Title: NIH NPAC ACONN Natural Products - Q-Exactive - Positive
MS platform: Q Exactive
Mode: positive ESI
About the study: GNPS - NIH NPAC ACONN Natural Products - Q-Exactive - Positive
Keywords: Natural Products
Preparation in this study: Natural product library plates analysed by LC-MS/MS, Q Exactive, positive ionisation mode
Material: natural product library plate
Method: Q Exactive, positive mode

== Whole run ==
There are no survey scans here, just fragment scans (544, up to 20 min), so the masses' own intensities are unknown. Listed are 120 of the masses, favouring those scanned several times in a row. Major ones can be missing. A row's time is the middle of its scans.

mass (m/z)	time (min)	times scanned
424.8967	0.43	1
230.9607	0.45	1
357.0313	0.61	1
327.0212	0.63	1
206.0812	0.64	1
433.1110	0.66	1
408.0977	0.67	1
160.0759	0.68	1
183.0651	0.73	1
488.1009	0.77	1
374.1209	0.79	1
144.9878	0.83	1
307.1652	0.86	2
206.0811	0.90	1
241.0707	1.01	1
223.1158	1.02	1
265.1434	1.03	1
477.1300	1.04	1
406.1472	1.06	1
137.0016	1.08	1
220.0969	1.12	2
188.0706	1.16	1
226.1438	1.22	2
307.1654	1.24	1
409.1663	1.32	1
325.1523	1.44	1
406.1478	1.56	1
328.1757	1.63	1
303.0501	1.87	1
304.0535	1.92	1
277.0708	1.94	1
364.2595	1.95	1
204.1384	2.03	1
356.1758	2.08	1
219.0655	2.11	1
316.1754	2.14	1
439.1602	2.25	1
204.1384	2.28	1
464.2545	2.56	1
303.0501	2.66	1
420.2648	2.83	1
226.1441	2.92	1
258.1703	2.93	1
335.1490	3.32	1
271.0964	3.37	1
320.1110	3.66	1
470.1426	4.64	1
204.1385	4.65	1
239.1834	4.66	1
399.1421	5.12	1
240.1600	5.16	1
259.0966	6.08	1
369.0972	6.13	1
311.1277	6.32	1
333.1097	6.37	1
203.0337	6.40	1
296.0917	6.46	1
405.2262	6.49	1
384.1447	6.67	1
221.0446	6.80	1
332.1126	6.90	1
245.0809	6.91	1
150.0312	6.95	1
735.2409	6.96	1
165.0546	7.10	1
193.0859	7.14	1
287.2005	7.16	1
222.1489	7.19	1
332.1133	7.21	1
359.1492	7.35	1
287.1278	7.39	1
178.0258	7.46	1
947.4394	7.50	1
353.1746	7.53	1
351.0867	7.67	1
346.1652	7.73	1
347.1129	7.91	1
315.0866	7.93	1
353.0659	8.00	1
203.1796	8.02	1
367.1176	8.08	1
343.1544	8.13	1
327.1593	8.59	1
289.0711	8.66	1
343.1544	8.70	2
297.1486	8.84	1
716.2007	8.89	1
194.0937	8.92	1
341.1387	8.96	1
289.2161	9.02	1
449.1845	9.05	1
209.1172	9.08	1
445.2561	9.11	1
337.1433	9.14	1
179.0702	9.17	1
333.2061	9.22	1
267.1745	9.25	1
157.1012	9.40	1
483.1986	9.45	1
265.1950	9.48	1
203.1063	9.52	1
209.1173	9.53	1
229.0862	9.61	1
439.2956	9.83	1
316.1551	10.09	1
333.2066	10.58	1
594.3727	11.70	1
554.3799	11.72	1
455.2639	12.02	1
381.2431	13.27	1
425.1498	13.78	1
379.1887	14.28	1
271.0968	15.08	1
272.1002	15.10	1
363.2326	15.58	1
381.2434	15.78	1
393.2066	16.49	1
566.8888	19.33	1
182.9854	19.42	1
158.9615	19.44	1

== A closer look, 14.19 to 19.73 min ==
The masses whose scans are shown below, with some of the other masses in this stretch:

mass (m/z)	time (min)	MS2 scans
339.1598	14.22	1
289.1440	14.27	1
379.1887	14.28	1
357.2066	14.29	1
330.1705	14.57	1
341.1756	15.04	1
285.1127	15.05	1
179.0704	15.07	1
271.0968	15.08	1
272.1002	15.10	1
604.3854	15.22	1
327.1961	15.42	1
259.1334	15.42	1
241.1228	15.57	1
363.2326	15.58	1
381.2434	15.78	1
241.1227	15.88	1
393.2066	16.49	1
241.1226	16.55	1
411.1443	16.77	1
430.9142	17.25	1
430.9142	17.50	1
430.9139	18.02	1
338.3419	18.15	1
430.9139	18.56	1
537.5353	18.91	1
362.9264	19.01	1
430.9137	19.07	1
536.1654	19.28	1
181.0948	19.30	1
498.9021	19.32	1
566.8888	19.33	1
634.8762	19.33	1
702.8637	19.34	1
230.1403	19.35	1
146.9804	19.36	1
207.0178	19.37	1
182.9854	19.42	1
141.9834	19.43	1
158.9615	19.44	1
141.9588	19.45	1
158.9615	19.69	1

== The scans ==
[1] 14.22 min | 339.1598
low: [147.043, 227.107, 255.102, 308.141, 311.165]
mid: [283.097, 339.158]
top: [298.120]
[M+H-H2O]+, C21H24O5, C=CCc1cc(OC)c(O)c(C(C)C(=O)c2ccc(OC)c(OC)c2)c1, Carinatone [level 2].
Peaks:
- m/z 339.158 C21H23O4+ precursor
- m/z 311.165 C20H23O3+ loss of CO
- m/z 298.120 C18H18O4+•
- m/z 283.097 C17H15O4+ loss of C4H8
- m/z 255.102 C16H15O3+ loss of C5H8O
- m/z 227.107 C15H15O2+

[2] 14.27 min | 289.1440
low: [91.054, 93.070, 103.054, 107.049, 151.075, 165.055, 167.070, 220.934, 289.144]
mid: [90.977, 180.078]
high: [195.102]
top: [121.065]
Ion formula C17H21O4+; adduct and structure open.
Peaks:
- m/z 289.144 C17H21O4+ precursor
- m/z 195.102 C11H15O3+ loss of C6H6O
- m/z 180.078 C10H12O3+•
- m/z 121.065 C8H9O+
- m/z 93.070 C7H9+

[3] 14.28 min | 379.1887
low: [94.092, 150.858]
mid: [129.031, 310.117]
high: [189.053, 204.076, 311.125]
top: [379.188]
C22H28O4, [M+Na]+, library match (level 2). SMILES COc1cc(CCc2ccc(OCC=C(C)C)cc2)cc(OC)c1OC.
Peaks:
- m/z 379.188 C22H28NaO4+ precursor
- m/z 311.125 C17H20NaO4+ loss of C5H8
- m/z 310.117 C17H19NaO4+•
- m/z 204.076 C10H13NaO3+•
- m/z 189.053 C9H10NaO3+
- m/z 129.031 C7H6NaO+

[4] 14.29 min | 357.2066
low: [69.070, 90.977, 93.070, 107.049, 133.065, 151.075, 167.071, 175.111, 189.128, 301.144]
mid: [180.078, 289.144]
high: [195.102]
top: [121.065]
Elutes with scan 3, and the two masses fit one molecule, C22H28O4, as [M+Na]+ there and [M+H]+ here. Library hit: COc1cc(CCc2ccc(OCC=C(C)C)cc2)cc(OC)c1OC; C22H28O4; [M+H]+.
Peaks:
- m/z 301.144 C18H21O4+ loss of C4H8
- m/z 289.144 C17H21O4+ loss of C5H8
- m/z 195.102 C11H15O3+
- m/z 189.128 C13H17O+
- m/z 180.078 C10H12O3+•
- m/z 175.111 C12H15O+
- m/z 167.071 C9H11O3+
- m/z 151.075 C9H11O2+
- m/z 121.065 C8H9O+ methoxybenzyl
- m/z 107.049 C7H7O+ hydroxybenzyl
- m/z 69.070 C5H9+

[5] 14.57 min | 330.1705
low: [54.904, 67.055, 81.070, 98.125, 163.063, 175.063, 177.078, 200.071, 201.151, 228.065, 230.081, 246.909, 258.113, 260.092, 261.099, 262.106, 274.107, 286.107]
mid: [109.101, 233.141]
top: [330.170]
Ion formula C19H24NO4+; adduct and structure open.
Peaks:
- m/z 330.170 C19H24NO4+ precursor
- m/z 286.107 C16H16NO4+ loss of C3H8
- m/z 274.107 C15H16NO4+ loss of C4H8
- m/z 261.099 C14H15NO4+•
- m/z 260.092 C14H14NO4+ loss of C5H10
- m/z 258.113 C15H16NO3+ loss of C4H8O
- m/z 233.141 C14H19NO2+•
- m/z 230.081 C13H12NO3+
- m/z 228.065 C13H10NO3+
- m/z 201.151 C14H19N+•
- m/z 200.071 C12H10NO2+
- m/z 177.078 C10H11NO2+•
- m/z 163.063 C9H9NO2+•
- m/z 109.101 C8H13+
- m/z 81.070 C6H9+
- m/z 67.055 C5H7+

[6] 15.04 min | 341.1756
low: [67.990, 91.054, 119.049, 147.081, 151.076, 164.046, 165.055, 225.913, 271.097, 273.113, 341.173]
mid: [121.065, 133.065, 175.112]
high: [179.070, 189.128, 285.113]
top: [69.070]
Likely COc1cc(CCc2ccc(OCC=C(C)C)cc2)cc2c1OCO2 (C21H24O4, [M+H]+). Class: Stilbenes.
Peaks:
- m/z 341.173 C21H25O4+ precursor
- m/z 285.113 C17H17O4+ loss of C4H8
- m/z 271.097 C16H15O4+ loss of C5H10
- m/z 189.128 C13H17O+
- m/z 179.070 C10H11O3+
- m/z 175.112 C12H15O+
- m/z 165.055 C9H9O3+
- m/z 151.076 C9H11O2+
- m/z 147.081 C10H11O+
- m/z 133.065 C9H9O+
- m/z 121.065 C8H9O+
- m/z 91.054 C7H7+ benzyl/tropylium
- m/z 69.070 C5H9+
Structure candidates for C21H24O4 [M+H]+, most likely first:
- COc1cc(CCc2ccc(OCC=C(C)C)cc2)cc2c1OCO2 (74%)
- none of these (26%)

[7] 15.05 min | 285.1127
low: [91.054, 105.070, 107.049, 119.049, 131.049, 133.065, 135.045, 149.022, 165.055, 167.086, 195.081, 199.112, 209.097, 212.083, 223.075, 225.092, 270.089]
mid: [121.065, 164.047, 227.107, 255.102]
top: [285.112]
Best ion formula, uncertain: C17H17O4+.
Peaks:
- m/z 285.112 C17H17O4+ precursor
- m/z 255.102 C16H15O3+ loss of CH2O
- m/z 227.107 C15H15O2+ loss of C2H2O2
- m/z 225.092 C15H13O2+ loss of C2H4O2
- m/z 223.075 C15H11O2+ loss of C2H6O2
- m/z 212.083 C14H12O2+•
- m/z 209.097 C15H13O+ loss of C2H4O3
- m/z 199.112 C14H15O+ loss of C3H2O3
- m/z 195.081 C14H11O+ loss of C3H6O3
- m/z 167.086 C13H11+
- m/z 165.055 C9H9O3+
- m/z 164.047 C9H8O3+•
- m/z 135.045 C8H7O2+
- m/z 133.065 C9H9O+
- m/z 131.049 C9H7O+
- m/z 121.065 C8H9O+
- m/z 119.049 C8H7O+
- m/z 107.049 C7H7O+
- m/z 105.070 C8H9+
- m/z 91.054 C7H7+

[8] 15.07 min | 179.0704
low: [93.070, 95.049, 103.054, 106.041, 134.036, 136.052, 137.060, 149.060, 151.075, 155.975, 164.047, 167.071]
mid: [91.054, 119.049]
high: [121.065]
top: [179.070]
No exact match. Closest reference: (3,5-dimethoxyphenyl)methan-1-ol, COc1cc(CO)cc(OC)c1 ([M+H-H2O]+ 151.0754), shifted by +27.9949 (+CO). That gives C10H11O3+. The formula is firmer than the structure.
Peaks:
- m/z 179.070 C10H11O3+ precursor
- m/z 164.047 C9H8O3+•
- m/z 151.075 C9H11O2+ loss of CO
- m/z 149.060 C9H9O2+ loss of CH2O
- m/z 137.060 C8H9O2+ loss of C2H2O
- m/z 134.036 C8H6O2+•
- m/z 121.065 C8H9O+ loss of C2H2O2
- m/z 119.049 C8H7O+ loss of C2H4O2
- m/z 95.049 C6H7O+ loss of C4H4O2
- m/z 93.070 C7H9+ loss of C3H2O3
- m/z 91.054 C7H7+ loss of C3H4O3

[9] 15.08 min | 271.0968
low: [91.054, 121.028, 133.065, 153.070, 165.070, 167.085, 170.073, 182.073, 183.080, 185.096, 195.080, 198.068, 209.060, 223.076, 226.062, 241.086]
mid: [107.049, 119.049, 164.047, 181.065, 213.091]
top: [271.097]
C16H15O4+; most likely C16H14O4 as [M+H]+. No structure assigned.
Peaks:
- m/z 271.097 C16H15O4+ precursor
- m/z 241.086 C15H13O3+ loss of CH2O
- m/z 223.076 C15H11O2+ loss of CH4O2
- m/z 213.091 C14H13O2+ loss of C2H2O2
- m/z 209.060 C14H9O2+ loss of C2H6O2
- m/z 198.068 C13H10O2+•
- m/z 195.080 C14H11O+ loss of C2H4O3
- m/z 185.096 C13H13O+ loss of C3H2O3
- m/z 183.080 C13H11O+ loss of C3H4O3
- m/z 181.065 C13H9O+ loss of C3H6O3
- m/z 167.085 C13H11+
- m/z 165.070 C13H9+
- m/z 164.047 C9H8O3+•
- m/z 153.070 C12H9+
- m/z 133.065 C9H9O+
- m/z 121.028 C7H5O2+
- m/z 119.049 C8H7O+
- m/z 107.049 C7H7O+
- m/z 91.054 C7H7+
Structure candidates for C16H14O4 [M+H]+, most likely first:
- COc1cc(C=Cc2ccc(O)cc2)cc2c1OCO2 (in silico) (14%)
- none of these (86%)

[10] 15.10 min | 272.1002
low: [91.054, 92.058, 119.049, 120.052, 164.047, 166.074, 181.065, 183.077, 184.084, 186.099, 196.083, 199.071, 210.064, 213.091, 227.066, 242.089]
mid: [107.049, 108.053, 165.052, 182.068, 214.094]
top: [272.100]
Ion formula C16H15O4+; adduct and structure open. What was isolated is the M+1 isotope of that ion.

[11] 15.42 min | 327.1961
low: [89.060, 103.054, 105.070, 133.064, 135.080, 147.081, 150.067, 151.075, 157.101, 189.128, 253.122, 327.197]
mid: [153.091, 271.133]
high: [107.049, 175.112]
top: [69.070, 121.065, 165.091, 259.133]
Ion formula C21H27O3+; adduct and structure open. Class: Stilbenes.
Peaks:
- m/z 327.197 C21H27O3+ precursor
- m/z 271.133 C17H19O3+ loss of C4H8
- m/z 259.133 C16H19O3+ loss of C5H8
- m/z 253.122 C17H17O2+ loss of C4H10O
- m/z 175.112 C12H15O+
- m/z 165.091 C10H13O2+
- m/z 153.091 C9H13O2+
- m/z 151.075 C9H11O2+
- m/z 135.080 C9H11O+
- m/z 121.065 C8H9O+
- m/z 107.049 C7H7O+
- m/z 105.070 C8H9+
- m/z 69.070 C5H9+

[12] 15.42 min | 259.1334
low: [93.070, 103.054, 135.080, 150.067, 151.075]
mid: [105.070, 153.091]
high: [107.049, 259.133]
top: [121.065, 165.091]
Ion formula C16H19O3+; adduct and structure open.
Peaks:
- m/z 259.133 C16H19O3+ precursor
- m/z 165.091 C10H13O2+ loss of C6H6O
- m/z 153.091 C9H13O2+
- m/z 151.075 C9H11O2+
- m/z 135.080 C9H11O+
- m/z 121.065 C8H9O+
- m/z 107.049 C7H7O+
- m/z 105.070 C8H9+
- m/z 93.070 C7H9+

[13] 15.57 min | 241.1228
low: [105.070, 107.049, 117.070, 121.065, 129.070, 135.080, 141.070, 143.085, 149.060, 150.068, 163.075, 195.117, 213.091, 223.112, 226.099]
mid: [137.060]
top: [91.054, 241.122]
Ion formula C16H17O2+; adduct and structure open.
Peaks:
- m/z 241.122 C16H17O2+ precursor
- m/z 149.060 C9H9O2+ loss of C7H8
- m/z 137.060 C8H9O2+
- m/z 121.065 C8H9O+
- m/z 117.070 C9H9+
- m/z 105.070 C8H9+
- m/z 91.054 C7H7+

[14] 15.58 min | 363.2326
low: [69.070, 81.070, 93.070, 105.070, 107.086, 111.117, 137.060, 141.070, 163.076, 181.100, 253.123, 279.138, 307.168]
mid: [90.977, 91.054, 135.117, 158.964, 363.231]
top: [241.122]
Ion formula C25H31O2+; adduct and structure open.
Peaks:
- m/z 363.231 C25H31O2+ precursor
- m/z 241.122 C16H17O2+
- m/z 137.060 C8H9O2+
- m/z 135.117 C10H15+
- m/z 111.117 C8H15+
- m/z 107.086 C8H11+
- m/z 105.070 C8H9+
- m/z 93.070 C7H9+
- m/z 91.054 C7H7+
- m/z 69.070 C5H9+

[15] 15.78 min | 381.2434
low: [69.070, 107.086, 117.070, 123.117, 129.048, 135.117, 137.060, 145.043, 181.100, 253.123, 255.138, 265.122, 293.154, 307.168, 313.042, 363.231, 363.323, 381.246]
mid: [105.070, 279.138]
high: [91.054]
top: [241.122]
Ion formula C25H33O3+; adduct and structure open. Class: Stilbenes.
Peaks:
- m/z 381.246 C25H33O3+ precursor
- m/z 363.231 C25H31O2+ loss of H2O
- m/z 279.138 C19H19O2+
- m/z 265.122 C18H17O2+
- m/z 241.122 C16H17O2+
- m/z 137.060 C8H9O2+
- m/z 135.117 C10H15+
- m/z 105.070 C8H9+
- m/z 91.054 C7H7+
- m/z 69.070 C5H9+

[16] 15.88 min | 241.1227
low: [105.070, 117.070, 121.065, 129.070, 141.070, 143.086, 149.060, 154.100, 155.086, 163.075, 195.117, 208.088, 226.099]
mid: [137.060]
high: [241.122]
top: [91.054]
Ion formula C16H17O2+; adduct and structure open.
Peaks:
- m/z 241.122 C16H17O2+ precursor
- m/z 163.075 C10H11O2+ loss of C6H6
- m/z 149.060 C9H9O2+ loss of C7H8
- m/z 137.060 C8H9O2+
- m/z 121.065 C8H9O+
- m/z 117.070 C9H9+
- m/z 105.070 C8H9+
- m/z 91.054 C7H7+

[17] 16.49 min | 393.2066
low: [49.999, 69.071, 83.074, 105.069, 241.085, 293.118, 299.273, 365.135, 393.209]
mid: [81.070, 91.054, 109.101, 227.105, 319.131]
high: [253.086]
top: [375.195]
Ion formula C25H29O4+; adduct and structure open.
Peaks:
- m/z 393.209 C25H29O4+ precursor
- m/z 375.195 C25H27O3+ loss of H2O
- m/z 293.118 C19H17O3+
- m/z 253.086 C16H13O3+
- m/z 241.085 C15H13O3+
- m/z 109.101 C8H13+
- m/z 105.069 C8H9+
- m/z 91.054 C7H7+
- m/z 81.070 C6H9+
- m/z 69.071 C5H9+

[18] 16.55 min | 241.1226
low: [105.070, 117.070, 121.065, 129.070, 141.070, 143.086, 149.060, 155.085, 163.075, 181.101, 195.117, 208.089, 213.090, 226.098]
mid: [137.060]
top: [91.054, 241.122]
Ion formula C16H17O2+; adduct and structure open.
Peaks:
- m/z 241.122 C16H17O2+ precursor
- m/z 149.060 C9H9O2+ loss of C7H8
- m/z 137.060 C8H9O2+
- m/z 121.065 C8H9O+
- m/z 91.054 C7H7+

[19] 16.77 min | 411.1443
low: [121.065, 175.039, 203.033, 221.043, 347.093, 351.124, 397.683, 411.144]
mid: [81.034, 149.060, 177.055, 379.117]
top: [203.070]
Best ion formula, uncertain: C23H23O7+.
Peaks:
- m/z 411.144 C23H23O7+ precursor
- m/z 379.117 C22H19O6+ loss of CH4O
- m/z 351.124 C21H19O5+ loss of C2H4O2
- m/z 347.093 C21H15O5+
- m/z 203.070 C12H11O3+
- m/z 203.033 C11H7O4+
- m/z 177.055 C10H9O3+
- m/z 149.060 C9H9O2+
- m/z 81.034 C5H5O+

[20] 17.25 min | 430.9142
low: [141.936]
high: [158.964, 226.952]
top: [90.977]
Likely salt cluster ion.

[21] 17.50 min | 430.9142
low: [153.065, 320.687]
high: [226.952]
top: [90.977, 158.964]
Likely salt cluster ion.

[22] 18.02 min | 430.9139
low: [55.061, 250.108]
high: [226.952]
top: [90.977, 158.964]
Likely salt cluster ion.

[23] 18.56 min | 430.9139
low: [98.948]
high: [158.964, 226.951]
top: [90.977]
Likely salt cluster ion.

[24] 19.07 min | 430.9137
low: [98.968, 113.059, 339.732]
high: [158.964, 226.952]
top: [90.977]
Likely salt cluster ion.

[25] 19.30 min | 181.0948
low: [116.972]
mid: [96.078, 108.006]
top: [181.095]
C7H14N2NaO2+; most likely C7H14N2O2 as [M+Na]+. No structure assigned.
Peaks:
- m/z 181.095 C7H14N2NaO2+ precursor
- m/z 108.006 C3H3NNaO2+ loss of C4H11N
- m/z 96.078 C4H11NNa+ loss of C3H3NO2
Structure candidates for C7H14N2O2 [M+Na]+, most likely first:
- N-(diethylcarbamoyl)acetamide, CCN(CC)C(=O)NC(C)=O (30%)
- none of these (70%)

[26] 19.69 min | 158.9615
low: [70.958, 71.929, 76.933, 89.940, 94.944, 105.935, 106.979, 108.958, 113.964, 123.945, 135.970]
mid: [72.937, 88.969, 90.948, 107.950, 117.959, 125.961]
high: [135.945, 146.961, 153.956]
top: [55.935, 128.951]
Likely salt cluster ion.

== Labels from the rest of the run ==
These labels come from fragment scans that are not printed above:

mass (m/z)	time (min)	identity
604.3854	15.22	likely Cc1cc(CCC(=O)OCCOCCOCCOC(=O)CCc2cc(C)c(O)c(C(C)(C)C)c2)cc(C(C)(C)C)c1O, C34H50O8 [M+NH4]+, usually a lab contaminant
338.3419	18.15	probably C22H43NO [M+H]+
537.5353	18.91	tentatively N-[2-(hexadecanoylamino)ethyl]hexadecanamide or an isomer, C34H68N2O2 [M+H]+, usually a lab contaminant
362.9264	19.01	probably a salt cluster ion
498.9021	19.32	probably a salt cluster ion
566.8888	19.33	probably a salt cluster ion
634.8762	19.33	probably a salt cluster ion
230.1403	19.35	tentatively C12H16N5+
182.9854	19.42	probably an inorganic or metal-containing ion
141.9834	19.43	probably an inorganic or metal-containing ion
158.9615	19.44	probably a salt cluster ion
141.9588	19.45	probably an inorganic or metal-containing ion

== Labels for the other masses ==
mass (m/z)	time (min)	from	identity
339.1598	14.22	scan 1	putatively Carinatone, C21H24O5 [M+H-H2O]+
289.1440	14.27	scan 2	C17H21O4+
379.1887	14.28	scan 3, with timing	probably [M+Na]+ of the molecule that gives 357.2066 (putatively COc1cc(CCc2ccc(OCC=C(C)C)cc2)cc(OC)c1OC)
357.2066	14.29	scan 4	putatively COc1cc(CCc2ccc(OCC=C(C)C)cc2)cc(OC)c1OC, C22H28O4 [M+H]+
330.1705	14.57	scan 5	C19H24NO4+
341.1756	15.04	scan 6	likely COc1cc(CCc2ccc(OCC=C(C)C)cc2)cc2c1OCO2, C21H24O4 [M+H]+
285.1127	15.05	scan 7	tentatively C17H17O4+
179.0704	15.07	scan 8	C10H11O3+
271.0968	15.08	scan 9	probably C16H14O4 [M+H]+
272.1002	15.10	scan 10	perhaps an isotope peak of C16H15O4+
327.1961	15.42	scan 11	C21H27O3+
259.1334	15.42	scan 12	C16H19O3+
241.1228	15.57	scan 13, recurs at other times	C16H17O2+ (perhaps background, or a peak's tail)
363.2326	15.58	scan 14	C25H31O2+
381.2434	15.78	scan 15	C25H33O3+
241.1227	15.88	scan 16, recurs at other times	C16H17O2+ (perhaps background, or a peak's tail)
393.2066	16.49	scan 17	C25H29O4+
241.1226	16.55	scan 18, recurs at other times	C16H17O2+ (perhaps background, or a peak's tail)
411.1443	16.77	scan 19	tentatively C23H23O7+
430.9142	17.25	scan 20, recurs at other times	probably a salt cluster ion (perhaps background, or a peak's tail)
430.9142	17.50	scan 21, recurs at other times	probably a salt cluster ion (perhaps background, or a peak's tail)
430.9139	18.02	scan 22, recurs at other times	probably a salt cluster ion (perhaps background, or a peak's tail)
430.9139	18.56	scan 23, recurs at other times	probably a salt cluster ion (perhaps background, or a peak's tail)
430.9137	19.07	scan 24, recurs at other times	probably a salt cluster ion (perhaps background, or a peak's tail)
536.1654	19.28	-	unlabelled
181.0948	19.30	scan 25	probably C7H14N2O2 [M+Na]+
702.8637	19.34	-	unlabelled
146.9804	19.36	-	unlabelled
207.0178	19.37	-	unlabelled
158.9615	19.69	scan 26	probably a salt cluster ion

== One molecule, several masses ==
- At 14.29 min, 2 masses probably come from one molecule, putatively COc1cc(CCc2ccc(OCC=C(C)C)cc2)cc(OC)c1OC (C22H28O4): 357.2066 [M+H]+ and 379.1887 [M+Na]+.